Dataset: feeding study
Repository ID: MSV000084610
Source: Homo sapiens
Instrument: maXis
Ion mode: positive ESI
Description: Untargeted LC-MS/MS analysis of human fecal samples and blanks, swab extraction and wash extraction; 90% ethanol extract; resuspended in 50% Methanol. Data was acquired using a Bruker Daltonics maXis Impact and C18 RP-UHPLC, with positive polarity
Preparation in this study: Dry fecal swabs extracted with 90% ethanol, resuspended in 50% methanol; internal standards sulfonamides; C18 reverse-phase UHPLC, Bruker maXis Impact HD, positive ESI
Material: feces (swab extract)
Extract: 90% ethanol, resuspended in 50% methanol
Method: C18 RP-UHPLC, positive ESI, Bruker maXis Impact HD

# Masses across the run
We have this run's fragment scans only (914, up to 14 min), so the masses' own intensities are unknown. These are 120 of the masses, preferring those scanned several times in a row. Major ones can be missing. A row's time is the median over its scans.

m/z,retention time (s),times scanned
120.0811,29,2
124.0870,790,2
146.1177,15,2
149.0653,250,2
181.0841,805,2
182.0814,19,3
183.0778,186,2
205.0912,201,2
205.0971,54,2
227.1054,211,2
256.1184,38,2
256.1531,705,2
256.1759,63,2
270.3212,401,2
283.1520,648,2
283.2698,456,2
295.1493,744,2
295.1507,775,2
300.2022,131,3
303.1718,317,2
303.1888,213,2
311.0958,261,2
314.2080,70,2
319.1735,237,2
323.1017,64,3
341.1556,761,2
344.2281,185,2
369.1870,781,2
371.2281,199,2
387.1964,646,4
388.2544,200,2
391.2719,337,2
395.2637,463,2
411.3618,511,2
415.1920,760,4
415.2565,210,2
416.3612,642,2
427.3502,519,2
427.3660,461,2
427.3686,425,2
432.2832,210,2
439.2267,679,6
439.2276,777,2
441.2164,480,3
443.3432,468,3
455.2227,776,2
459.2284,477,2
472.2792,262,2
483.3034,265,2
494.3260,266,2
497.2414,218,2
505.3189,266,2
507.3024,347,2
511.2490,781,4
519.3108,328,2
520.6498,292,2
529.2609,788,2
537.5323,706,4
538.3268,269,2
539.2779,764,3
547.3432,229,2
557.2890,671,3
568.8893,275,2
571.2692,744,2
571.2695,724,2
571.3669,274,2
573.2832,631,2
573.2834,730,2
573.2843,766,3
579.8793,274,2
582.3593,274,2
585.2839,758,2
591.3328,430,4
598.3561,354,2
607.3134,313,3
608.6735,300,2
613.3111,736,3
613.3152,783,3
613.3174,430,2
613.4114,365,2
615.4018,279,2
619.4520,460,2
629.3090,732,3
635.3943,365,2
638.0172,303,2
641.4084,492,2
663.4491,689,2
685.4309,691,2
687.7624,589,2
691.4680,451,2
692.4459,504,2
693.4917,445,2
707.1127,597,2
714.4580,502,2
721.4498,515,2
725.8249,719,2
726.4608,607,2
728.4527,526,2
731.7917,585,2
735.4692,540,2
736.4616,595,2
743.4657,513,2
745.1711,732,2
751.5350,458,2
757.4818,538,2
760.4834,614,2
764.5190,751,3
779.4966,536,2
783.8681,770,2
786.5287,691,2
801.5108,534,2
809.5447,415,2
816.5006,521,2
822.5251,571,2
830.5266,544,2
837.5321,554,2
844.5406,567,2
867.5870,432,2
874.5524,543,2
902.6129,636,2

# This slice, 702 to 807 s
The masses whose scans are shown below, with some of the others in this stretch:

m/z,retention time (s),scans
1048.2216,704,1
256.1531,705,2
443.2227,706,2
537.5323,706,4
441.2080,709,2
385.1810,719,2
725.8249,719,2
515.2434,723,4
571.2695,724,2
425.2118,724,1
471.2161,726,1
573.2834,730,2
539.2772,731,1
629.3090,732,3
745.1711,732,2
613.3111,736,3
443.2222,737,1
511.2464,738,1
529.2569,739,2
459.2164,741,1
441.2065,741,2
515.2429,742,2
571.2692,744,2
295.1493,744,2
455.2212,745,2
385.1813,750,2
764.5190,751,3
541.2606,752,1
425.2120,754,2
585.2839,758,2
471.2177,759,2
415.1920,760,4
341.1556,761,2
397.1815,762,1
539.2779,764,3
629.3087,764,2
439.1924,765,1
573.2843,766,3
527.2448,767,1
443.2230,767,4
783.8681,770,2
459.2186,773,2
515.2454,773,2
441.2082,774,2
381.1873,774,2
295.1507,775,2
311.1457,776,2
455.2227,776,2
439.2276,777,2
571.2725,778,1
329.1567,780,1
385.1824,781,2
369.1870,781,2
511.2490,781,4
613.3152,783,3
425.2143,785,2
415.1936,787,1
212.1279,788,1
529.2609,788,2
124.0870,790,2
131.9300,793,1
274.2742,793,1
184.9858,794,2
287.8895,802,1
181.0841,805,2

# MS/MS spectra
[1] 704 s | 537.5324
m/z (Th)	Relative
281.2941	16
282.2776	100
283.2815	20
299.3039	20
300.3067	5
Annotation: Tentatively N-[2-(hexadecanoylamino)ethyl]hexadecanamide, CCCCCCCCCCCCCCCC(=O)NCCNC(=O)CCCCCCCCCCCCCCC or a related isomer (C34H68N2O2, [M+H]+). Estimated probability 0.68. Class: Fatty Acyls.
Peak assignments:
- 281.2941: C18H37N2+
- 282.2776: C18H36NO+
- 299.3039: C18H39N2O+

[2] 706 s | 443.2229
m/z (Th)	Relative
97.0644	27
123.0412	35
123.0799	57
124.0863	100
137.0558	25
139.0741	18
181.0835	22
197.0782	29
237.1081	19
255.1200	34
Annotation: Ion formula probably C20H36NaO9+. This scan alone may not settle the call. Estimated probability 0.61.
Peak assignments:
- 97.0644: C6H9O+
- 181.0835: C8H14NaO3+
- 255.1200: C11H20NaO5+ loss of C9H16O4

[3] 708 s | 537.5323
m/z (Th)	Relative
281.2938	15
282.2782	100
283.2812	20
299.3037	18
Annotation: Tentatively N-[2-(hexadecanoylamino)ethyl]hexadecanamide, CCCCCCCCCCCCCCCC(=O)NCCNC(=O)CCCCCCCCCCCCCCC or a related isomer (C34H68N2O2, [M+H]+). Estimated probability 0.68. Class: Fatty Acyls.
Peak assignments:
- 281.2938: C18H37N2+
- 282.2782: C18H36NO+
- 299.3037: C18H39N2O+

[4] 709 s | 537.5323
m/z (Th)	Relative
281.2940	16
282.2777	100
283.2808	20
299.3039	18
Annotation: Tentatively N-[2-(hexadecanoylamino)ethyl]hexadecanamide, CCCCCCCCCCCCCCCC(=O)NCCNC(=O)CCCCCCCCCCCCCCC or a related isomer (C34H68N2O2, [M+H]+). Estimated probability 0.68. Class: Fatty Acyls.
Peak assignments:
- 281.2940: C18H37N2+
- 282.2777: C18H36NO+
- 299.3039: C18H39N2O+

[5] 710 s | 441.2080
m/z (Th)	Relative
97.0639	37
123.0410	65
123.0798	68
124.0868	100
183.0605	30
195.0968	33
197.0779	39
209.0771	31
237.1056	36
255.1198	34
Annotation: No formula scored well. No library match.

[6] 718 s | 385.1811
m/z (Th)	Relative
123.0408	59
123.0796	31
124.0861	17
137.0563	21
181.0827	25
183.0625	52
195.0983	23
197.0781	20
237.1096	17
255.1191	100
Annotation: No formula scored well. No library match.

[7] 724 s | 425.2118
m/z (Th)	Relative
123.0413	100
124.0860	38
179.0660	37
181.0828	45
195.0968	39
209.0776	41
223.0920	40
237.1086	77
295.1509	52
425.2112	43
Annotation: C20H34NaO8+; most likely C20H34O8 as [M+Na]+. No structure assigned. This scan alone may not settle the call. Estimated probability 0.85.
Peak assignments:
- 181.0828: C8H14NaO3+
- 295.1509: C14H24NaO5+ loss of C6H10O3
- 425.2112: precursor

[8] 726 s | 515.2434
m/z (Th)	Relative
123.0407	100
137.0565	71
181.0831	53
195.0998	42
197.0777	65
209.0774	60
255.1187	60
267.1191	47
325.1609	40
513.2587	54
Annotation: No formula scored well. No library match.

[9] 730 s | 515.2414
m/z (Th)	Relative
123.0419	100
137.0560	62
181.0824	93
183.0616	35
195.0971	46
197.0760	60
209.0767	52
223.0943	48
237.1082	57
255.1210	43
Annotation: Ion formula probably C21H35N6O9+. This spectrum alone may not be enough to confirm it. Estimated probability 0.60.
Peak assignments:
- 195.0971: C6H15N2O5+

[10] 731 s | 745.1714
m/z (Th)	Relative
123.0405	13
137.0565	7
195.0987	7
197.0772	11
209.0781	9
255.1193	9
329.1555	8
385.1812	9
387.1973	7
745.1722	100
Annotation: Candidate ion formulas, none certain: C33H33N2O18+, score 0.08. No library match.

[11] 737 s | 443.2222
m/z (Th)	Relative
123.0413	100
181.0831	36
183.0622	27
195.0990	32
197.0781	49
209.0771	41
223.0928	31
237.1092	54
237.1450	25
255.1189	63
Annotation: Ion formula probably C20H36NaO9+. This scan alone may not settle the call. Estimated probability 0.63.
Peak assignments:
- 181.0831: C8H14NaO3+
- 183.0622: C7H12NaO4+
- 195.0990: C9H16NaO3+
- 223.0928: C10H16NaO4+
- 237.1450: C12H22NaO3+
- 255.1189: C11H20NaO5+ loss of C9H16O4

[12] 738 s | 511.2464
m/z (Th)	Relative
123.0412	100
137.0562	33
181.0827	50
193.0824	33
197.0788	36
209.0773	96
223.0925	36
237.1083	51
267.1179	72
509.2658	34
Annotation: Ion formula probably C22H35N6O8+. This spectrum alone may not be enough to confirm it. Estimated probability 0.52.

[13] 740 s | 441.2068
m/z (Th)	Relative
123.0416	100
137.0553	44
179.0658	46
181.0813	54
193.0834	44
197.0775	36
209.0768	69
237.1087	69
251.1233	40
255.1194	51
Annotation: No formula scored well. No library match.

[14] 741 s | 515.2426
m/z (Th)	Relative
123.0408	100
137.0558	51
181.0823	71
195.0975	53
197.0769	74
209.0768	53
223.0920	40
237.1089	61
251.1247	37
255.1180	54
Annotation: Ion formula probably C21H35N6O9+. This spectrum alone may not be enough to confirm it. Estimated probability 0.66.
Peak assignments:
- 223.0920: C7H15N2O6+

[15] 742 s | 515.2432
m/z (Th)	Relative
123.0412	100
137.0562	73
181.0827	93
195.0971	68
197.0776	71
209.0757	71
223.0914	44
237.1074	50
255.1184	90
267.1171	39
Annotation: No formula scored well. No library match.

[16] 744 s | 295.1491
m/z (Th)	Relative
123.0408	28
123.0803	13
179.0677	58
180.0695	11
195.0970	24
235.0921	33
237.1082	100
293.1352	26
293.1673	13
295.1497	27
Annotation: Ion formula probably C14H24NaO5+. Estimated probability 0.80.
Peak assignments:
- 179.0677: C8H12NaO3+ loss of C6H12O2
- 295.1497: precursor
Candidates for C14H24O5 [M+Na]+, with the chance of each:
- 1,2-bis[(4S)-2,2-dimethyl-1,3-dioxolan-4-yl]but-3-en-2-ol, C=CC(O)(CC1COC(C)(C)O1)C1COC(C)(C)O1 0.16
- something else 0.84

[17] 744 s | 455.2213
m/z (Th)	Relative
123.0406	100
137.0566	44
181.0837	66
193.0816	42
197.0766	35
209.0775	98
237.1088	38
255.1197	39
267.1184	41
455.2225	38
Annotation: C21H36NaO9+; most likely C21H36O9 as [M+Na]+. No structure assigned. Estimated probability 0.82.
Peak assignments:
- 181.0837: C8H14NaO3+
- 255.1197: C11H20NaO5+
- 267.1184: C12H20NaO5+ loss of C9H16O4
- 455.2225: precursor

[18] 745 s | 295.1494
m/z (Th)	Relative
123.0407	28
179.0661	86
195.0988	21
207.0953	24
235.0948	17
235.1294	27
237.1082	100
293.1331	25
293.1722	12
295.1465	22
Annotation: Ion formula probably C14H24NaO5+. Estimated probability 0.80.
Peak assignments:
- 195.0988: C9H16NaO3+ loss of C5H8O2
- 235.0948: C11H16NaO4+ loss of C3H8O
- 235.1294: C12H20NaO3+ loss of C2H4O2
Candidates for C14H24O5 [M+Na]+, with the chance of each:
- 1,2-bis[(4S)-2,2-dimethyl-1,3-dioxolan-4-yl]but-3-en-2-ol, C=CC(O)(CC1COC(C)(C)O1)C1COC(C)(C)O1 0.16
- something else 0.84

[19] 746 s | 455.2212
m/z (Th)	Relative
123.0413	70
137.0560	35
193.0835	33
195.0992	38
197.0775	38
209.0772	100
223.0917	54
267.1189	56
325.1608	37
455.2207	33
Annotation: C21H36NaO9+; most likely C21H36O9 as [M+Na]+. No structure assigned. Estimated probability 0.83.
Peak assignments:
- 193.0835: C9H14NaO3+
- 195.0992: C9H16NaO3+
- 267.1189: C12H20NaO5+ loss of C9H16O4
- 325.1608: C15H26NaO6+ loss of C6H10O3

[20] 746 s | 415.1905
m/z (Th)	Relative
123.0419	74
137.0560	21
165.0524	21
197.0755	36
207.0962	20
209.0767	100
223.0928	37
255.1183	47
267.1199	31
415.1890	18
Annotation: Ion formula probably C18H32NaO9+. This ion alone may not settle the call.

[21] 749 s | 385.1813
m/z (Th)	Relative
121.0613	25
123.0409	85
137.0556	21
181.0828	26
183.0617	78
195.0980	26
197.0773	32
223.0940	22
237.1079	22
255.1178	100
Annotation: Ion formula probably C17H30NaO8+. Estimated probability 0.60.
Peak assignments:
- 121.0613: C6H10NaO+
- 181.0828: C8H14NaO3+
- 183.0617: C7H12NaO4+
- 195.0980: C9H16NaO3+ loss of C8H14O5
- 223.0940: C10H16NaO4+ loss of C7H14O4

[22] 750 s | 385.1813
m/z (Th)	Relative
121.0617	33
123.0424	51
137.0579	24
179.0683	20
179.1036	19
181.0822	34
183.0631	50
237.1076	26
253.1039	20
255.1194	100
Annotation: Ion formula probably C17H30NaO8+. Estimated probability 0.60.
Peak assignments:
- 121.0617: C6H10NaO+
- 179.0683: C8H12NaO3+
- 179.1036: C9H16NaO2+
- 181.0822: C8H14NaO3+
- 183.0631: C7H12NaO4+
- 253.1039: C11H18NaO5+ loss of C6H12O3
- 255.1194: C11H20NaO5+ loss of C6H10O3

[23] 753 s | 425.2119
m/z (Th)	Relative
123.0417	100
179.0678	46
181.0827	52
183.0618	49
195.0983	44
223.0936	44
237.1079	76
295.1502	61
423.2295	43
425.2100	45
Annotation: C20H34NaO8+; most likely C20H34O8 as [M+Na]+. No structure assigned. Estimated probability 0.88.
Peak assignments:
- 179.0678: C8H12NaO3+
- 181.0827: C8H14NaO3+
- 183.0618: C7H12NaO4+
- 195.0983: C9H16NaO3+
- 223.0936: C10H16NaO4+
- 295.1502: C14H24NaO5+ loss of C6H10O3

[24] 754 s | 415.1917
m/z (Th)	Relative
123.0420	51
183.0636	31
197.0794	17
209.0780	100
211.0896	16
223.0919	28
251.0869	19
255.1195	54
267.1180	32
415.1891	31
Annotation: Ion formula probably C18H32NaO9+. This ion alone may not settle the call. Estimated probability 0.69.
Peak assignments:
- 183.0636: C7H12NaO4+
- 255.1195: C11H20NaO5+ loss of C7H12O4

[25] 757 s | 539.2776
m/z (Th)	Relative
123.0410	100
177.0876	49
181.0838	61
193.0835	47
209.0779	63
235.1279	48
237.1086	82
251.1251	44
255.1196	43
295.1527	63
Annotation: Candidate ion formulas, none certain: C27H43N2O7S+, score 0.14. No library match.

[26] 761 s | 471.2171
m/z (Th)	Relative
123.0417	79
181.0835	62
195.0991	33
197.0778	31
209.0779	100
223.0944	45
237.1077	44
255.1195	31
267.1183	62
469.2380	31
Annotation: No formula scored well. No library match.

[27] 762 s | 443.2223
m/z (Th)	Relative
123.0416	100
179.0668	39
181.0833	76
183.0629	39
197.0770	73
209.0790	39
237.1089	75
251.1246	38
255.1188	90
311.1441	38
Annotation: Ion formula probably C20H36NaO9+. This scan alone may not settle the call. Estimated probability 0.61.
Peak assignments:
- 179.0668: C8H12NaO3+
- 181.0833: C8H14NaO3+
- 183.0629: C7H12NaO4+
- 251.1246: C12H20NaO4+ loss of C8H16O5
- 255.1188: C11H20NaO5+ loss of C9H16O4
- 311.1441: C14H24NaO6+ loss of C6H12O3

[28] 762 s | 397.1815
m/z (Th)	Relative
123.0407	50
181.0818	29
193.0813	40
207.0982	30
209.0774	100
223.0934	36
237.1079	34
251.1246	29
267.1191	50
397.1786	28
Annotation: C18H30NaO8+; most likely C18H30O8 as [M+Na]+. No structure assigned. This scan alone may not settle the call. Estimated probability 0.83.
Peak assignments:
- 207.0982: C10H16NaO3+ loss of C8H14O5
- 223.0934: C10H16NaO4+ loss of C8H14O4
- 251.1246: C12H20NaO4+ loss of C6H10O4
- 267.1191: C12H20NaO5+ loss of C6H10O3

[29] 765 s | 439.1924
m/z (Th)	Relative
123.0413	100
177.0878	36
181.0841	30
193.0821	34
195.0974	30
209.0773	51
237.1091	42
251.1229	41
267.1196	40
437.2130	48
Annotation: No formula scored well. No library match.

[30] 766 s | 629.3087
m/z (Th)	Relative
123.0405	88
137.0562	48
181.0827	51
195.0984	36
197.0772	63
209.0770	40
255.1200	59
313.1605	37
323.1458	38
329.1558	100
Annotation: Candidate ion formulas, none certain: C36H46NaO8+, score 0.13. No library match.

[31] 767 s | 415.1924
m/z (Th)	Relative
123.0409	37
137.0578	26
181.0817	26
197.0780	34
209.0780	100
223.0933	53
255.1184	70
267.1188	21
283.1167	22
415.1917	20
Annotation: Ion formula probably C18H32NaO9+. This ion alone may not settle the call. Estimated probability 0.83.
Peak assignments:
- 223.0933: C10H16NaO4+ loss of C8H16O5
- 255.1184: C11H20NaO5+ loss of C7H12O4
- 267.1188: C12H20NaO5+ loss of C6H12O4
- 283.1167: C12H20NaO6+ loss of C6H12O3
- 415.1917: precursor

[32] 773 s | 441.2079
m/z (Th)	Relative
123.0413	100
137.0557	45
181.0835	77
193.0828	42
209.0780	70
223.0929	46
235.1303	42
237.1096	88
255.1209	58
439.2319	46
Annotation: Ion formula probably C20H34NaO9+. This scan alone may not settle the call. Estimated probability 0.59.
Peak assignments:
- 181.0835: C8H14NaO3+
- 193.0828: C9H14NaO3+
- 223.0929: C10H16NaO4+
- 235.1303: C12H20NaO3+

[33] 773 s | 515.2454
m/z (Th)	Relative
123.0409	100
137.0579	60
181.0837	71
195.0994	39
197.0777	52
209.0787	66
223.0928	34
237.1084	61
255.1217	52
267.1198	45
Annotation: Ion formula probably C21H35N6O9+. This spectrum alone may not be enough to confirm it. Estimated probability 0.65.

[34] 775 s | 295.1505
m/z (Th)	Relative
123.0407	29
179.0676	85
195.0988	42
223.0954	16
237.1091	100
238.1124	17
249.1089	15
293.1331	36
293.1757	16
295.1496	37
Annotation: Ion formula probably C14H24NaO5+. Estimated probability 0.80.
Peak assignments:
- 179.0676: C8H12NaO3+ loss of C6H12O2
- 195.0988: C9H16NaO3+ loss of C5H8O2
- 249.1089: C12H18NaO4+ loss of C2H6O
- 295.1496: precursor
Candidates for C14H24O5 [M+Na]+, with the chance of each:
- 1,2-bis[(4S)-2,2-dimethyl-1,3-dioxolan-4-yl]but-3-en-2-ol, C=CC(O)(CC1COC(C)(C)O1)C1COC(C)(C)O1 0.16
- something else 0.84

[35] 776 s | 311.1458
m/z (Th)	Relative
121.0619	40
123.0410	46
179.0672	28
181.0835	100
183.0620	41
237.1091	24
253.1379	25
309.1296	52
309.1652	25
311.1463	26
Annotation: Ion formula probably C14H24NaO6+. This spectrum alone may not be enough to confirm it. Estimated probability 0.59.
Peak assignments:
- 121.0619: C6H10NaO+ loss of C8H14O5
- 179.0672: C8H12NaO3+ loss of C6H12O3
- 181.0835: C8H14NaO3+ loss of C6H10O3
- 183.0620: C7H12NaO4+ loss of C7H12O2
- 311.1463: precursor

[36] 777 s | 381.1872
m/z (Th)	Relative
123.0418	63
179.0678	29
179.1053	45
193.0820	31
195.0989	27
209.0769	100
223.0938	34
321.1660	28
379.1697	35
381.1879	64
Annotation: C18H30NaO7+; most likely C18H30O7 as [M+Na]+. No structure assigned. This scan alone may not settle the call. Estimated probability 0.89.
Peak assignments:
- 179.0678: C8H12NaO3+
- 195.0989: C9H16NaO3+ loss of C9H14O4
- 223.0938: C10H16NaO4+ loss of C8H14O3
- 321.1660: C16H26NaO5+ loss of C2H4O2
- 381.1879: precursor

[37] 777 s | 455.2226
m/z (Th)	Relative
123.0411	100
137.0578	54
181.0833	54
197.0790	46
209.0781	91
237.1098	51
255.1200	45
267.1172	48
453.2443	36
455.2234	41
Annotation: C21H36NaO9+; most likely C21H36O9 as [M+Na]+. No structure assigned. This scan alone may not settle the call. Estimated probability 0.76.
Peak assignments:
- 181.0833: C8H14NaO3+
- 255.1200: C11H20NaO5+
- 455.2234: precursor

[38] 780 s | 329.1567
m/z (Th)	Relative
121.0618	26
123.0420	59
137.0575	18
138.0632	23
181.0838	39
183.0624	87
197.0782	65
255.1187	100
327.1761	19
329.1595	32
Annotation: C14H26NaO7+; most likely C14H26O7 as [M+Na]+. No structure assigned. This scan alone may not settle the call. Estimated probability 0.75.
Peak assignments:
- 121.0618: C6H10NaO+
- 181.0838: C8H14NaO3+ loss of C6H12O4
- 183.0624: C7H12NaO4+ loss of C7H14O3
- 255.1187: C11H20NaO5+ loss of C3H6O2
- 329.1595: precursor

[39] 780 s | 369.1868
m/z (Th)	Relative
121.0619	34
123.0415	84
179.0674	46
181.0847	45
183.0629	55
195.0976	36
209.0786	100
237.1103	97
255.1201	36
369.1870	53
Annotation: C17H30NaO7+; most likely C17H30O7 as [M+Na]+. No structure assigned. This scan alone may not settle the call. Estimated probability 0.79.
Peak assignments:
- 121.0619: C6H10NaO+
- 179.0674: C8H12NaO3+ loss of C9H18O4
- 183.0629: C7H12NaO4+ loss of C10H18O3
- 255.1201: C11H20NaO5+ loss of C6H10O2
- 369.1870: precursor

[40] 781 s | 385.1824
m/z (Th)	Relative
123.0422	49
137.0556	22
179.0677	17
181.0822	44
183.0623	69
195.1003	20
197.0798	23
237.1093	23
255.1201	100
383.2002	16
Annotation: Ion formula probably C17H30NaO8+. Estimated probability 0.60.
Peak assignments:
- 179.0677: C8H12NaO3+
- 181.0822: C8H14NaO3+
- 183.0623: C7H12NaO4+
- 255.1201: C11H20NaO5+ loss of C6H10O3

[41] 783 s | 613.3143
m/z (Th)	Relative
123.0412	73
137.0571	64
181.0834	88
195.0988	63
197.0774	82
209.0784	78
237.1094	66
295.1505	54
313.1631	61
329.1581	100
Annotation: Candidate ion formulas, none certain: C36H46NaO7+, score 0.08. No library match.

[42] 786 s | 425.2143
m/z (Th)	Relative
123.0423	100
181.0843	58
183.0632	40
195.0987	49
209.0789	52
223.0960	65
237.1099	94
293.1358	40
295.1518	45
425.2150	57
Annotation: C20H34NaO8+; most likely C20H34O8 as [M+Na]+. No structure assigned. This scan alone may not settle the call. Estimated probability 0.85.
Peak assignments:
- 181.0843: C8H14NaO3+
- 183.0632: C7H12NaO4+
- 195.0987: C9H16NaO3+
- 293.1358: C14H22NaO5+ loss of C6H12O3
- 425.2150: precursor

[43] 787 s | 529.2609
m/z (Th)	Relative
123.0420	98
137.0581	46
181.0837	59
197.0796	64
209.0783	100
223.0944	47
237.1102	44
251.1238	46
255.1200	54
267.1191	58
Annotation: Candidate ion formulas, none certain: C24H42NaO11+, score 0.11. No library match.

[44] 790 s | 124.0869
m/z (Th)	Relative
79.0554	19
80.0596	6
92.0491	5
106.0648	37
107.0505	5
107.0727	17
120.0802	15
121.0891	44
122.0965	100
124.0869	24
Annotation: Ion formula probably C6H10N3+. This scan alone may not settle the call. Much of the strong signal is not assigned to this ion.

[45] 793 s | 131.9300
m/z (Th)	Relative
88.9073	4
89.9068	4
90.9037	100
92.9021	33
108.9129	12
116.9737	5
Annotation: Reads as inorganic or metal-containing ion. Estimated probability 0.80.

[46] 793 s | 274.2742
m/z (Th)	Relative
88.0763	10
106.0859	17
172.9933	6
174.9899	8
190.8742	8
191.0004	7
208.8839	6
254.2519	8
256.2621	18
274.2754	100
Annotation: Ion formula probably C16H36NO2+.

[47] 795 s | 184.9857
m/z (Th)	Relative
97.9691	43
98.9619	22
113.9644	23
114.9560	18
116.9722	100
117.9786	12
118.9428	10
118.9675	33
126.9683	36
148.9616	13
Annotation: Reads as inorganic or metal-containing ion. Estimated probability 0.80.

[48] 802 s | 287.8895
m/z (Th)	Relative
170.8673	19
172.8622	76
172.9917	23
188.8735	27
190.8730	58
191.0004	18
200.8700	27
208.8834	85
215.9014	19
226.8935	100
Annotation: Reads as inorganic or metal-containing ion. Estimated probability 0.80.

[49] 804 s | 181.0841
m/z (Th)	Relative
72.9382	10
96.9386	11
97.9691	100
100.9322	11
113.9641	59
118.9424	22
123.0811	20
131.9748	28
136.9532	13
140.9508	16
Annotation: Reads as inorganic or metal-containing ion. Estimated probability 0.80.

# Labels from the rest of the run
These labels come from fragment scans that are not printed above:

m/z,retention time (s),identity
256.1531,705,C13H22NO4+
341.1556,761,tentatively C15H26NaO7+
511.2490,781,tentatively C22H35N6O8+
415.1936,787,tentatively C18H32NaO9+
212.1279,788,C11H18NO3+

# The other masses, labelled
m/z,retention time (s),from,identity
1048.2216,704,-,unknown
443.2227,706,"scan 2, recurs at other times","tentatively C20H36NaO9+ (perhaps background, or a peak's tail)"
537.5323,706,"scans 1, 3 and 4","tentatively N-[2-(hexadecanoylamino)ethyl]hexadecanamide or an isomer, C34H68N2O2 [M+H]+, usually a lab contaminant"
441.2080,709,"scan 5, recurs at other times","unknown (perhaps background, or a peak's tail)"
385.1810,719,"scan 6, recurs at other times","unknown (perhaps background, or a peak's tail)"
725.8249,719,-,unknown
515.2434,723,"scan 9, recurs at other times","tentatively C21H35N6O9+ (perhaps background, or a peak's tail)"
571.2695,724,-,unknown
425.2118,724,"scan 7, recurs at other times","probably C20H34O8 [M+Na]+ (perhaps background, or a peak's tail)"
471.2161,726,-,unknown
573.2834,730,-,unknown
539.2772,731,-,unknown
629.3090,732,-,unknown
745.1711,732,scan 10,unknown
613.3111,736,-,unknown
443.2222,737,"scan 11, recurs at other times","tentatively C20H36NaO9+ (perhaps background, or a peak's tail)"
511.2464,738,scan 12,tentatively C22H35N6O8+
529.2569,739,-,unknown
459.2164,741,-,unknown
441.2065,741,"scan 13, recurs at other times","unknown (perhaps background, or a peak's tail)"
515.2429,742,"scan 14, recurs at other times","tentatively C21H35N6O9+ (perhaps background, or a peak's tail)"
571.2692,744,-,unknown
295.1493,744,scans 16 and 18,tentatively C14H24NaO5+
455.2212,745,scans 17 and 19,probably C21H36O9 [M+Na]+
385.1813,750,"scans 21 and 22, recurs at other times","tentatively C17H30NaO8+ (perhaps background, or a peak's tail)"
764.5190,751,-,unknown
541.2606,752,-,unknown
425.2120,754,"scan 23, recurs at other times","probably C20H34O8 [M+Na]+ (perhaps background, or a peak's tail)"
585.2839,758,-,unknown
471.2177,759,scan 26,unknown
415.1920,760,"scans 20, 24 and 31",tentatively C18H32NaO9+
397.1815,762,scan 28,probably C18H30O8 [M+Na]+
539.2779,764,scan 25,unknown
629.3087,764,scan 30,unknown
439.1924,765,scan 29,unknown
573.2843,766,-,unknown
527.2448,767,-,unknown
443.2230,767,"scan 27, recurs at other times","tentatively C20H36NaO9+ (perhaps background, or a peak's tail)"
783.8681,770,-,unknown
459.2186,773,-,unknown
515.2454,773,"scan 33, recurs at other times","tentatively C21H35N6O9+ (perhaps background, or a peak's tail)"
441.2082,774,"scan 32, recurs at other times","tentatively C20H34NaO9+ (perhaps background, or a peak's tail)"
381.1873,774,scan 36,probably C18H30O7 [M+Na]+
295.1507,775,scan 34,tentatively C14H24NaO5+
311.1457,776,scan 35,tentatively C14H24NaO6+
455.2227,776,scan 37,probably C21H36O9 [M+Na]+
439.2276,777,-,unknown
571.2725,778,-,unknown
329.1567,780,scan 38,probably C14H26O7 [M+Na]+
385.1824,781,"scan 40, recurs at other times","tentatively C17H30NaO8+ (perhaps background, or a peak's tail)"
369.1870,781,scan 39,probably C17H30O7 [M+Na]+
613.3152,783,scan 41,unknown
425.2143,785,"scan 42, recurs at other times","probably C20H34O8 [M+Na]+ (perhaps background, or a peak's tail)"
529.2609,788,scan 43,unknown
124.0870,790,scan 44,tentatively C6H10N3+ (the spectrum may be mixed)
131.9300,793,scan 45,probably an inorganic or metal-containing ion
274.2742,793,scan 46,tentatively C16H36NO2+
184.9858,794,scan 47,probably an inorganic or metal-containing ion
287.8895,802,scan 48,probably an inorganic or metal-containing ion
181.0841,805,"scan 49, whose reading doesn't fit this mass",unknown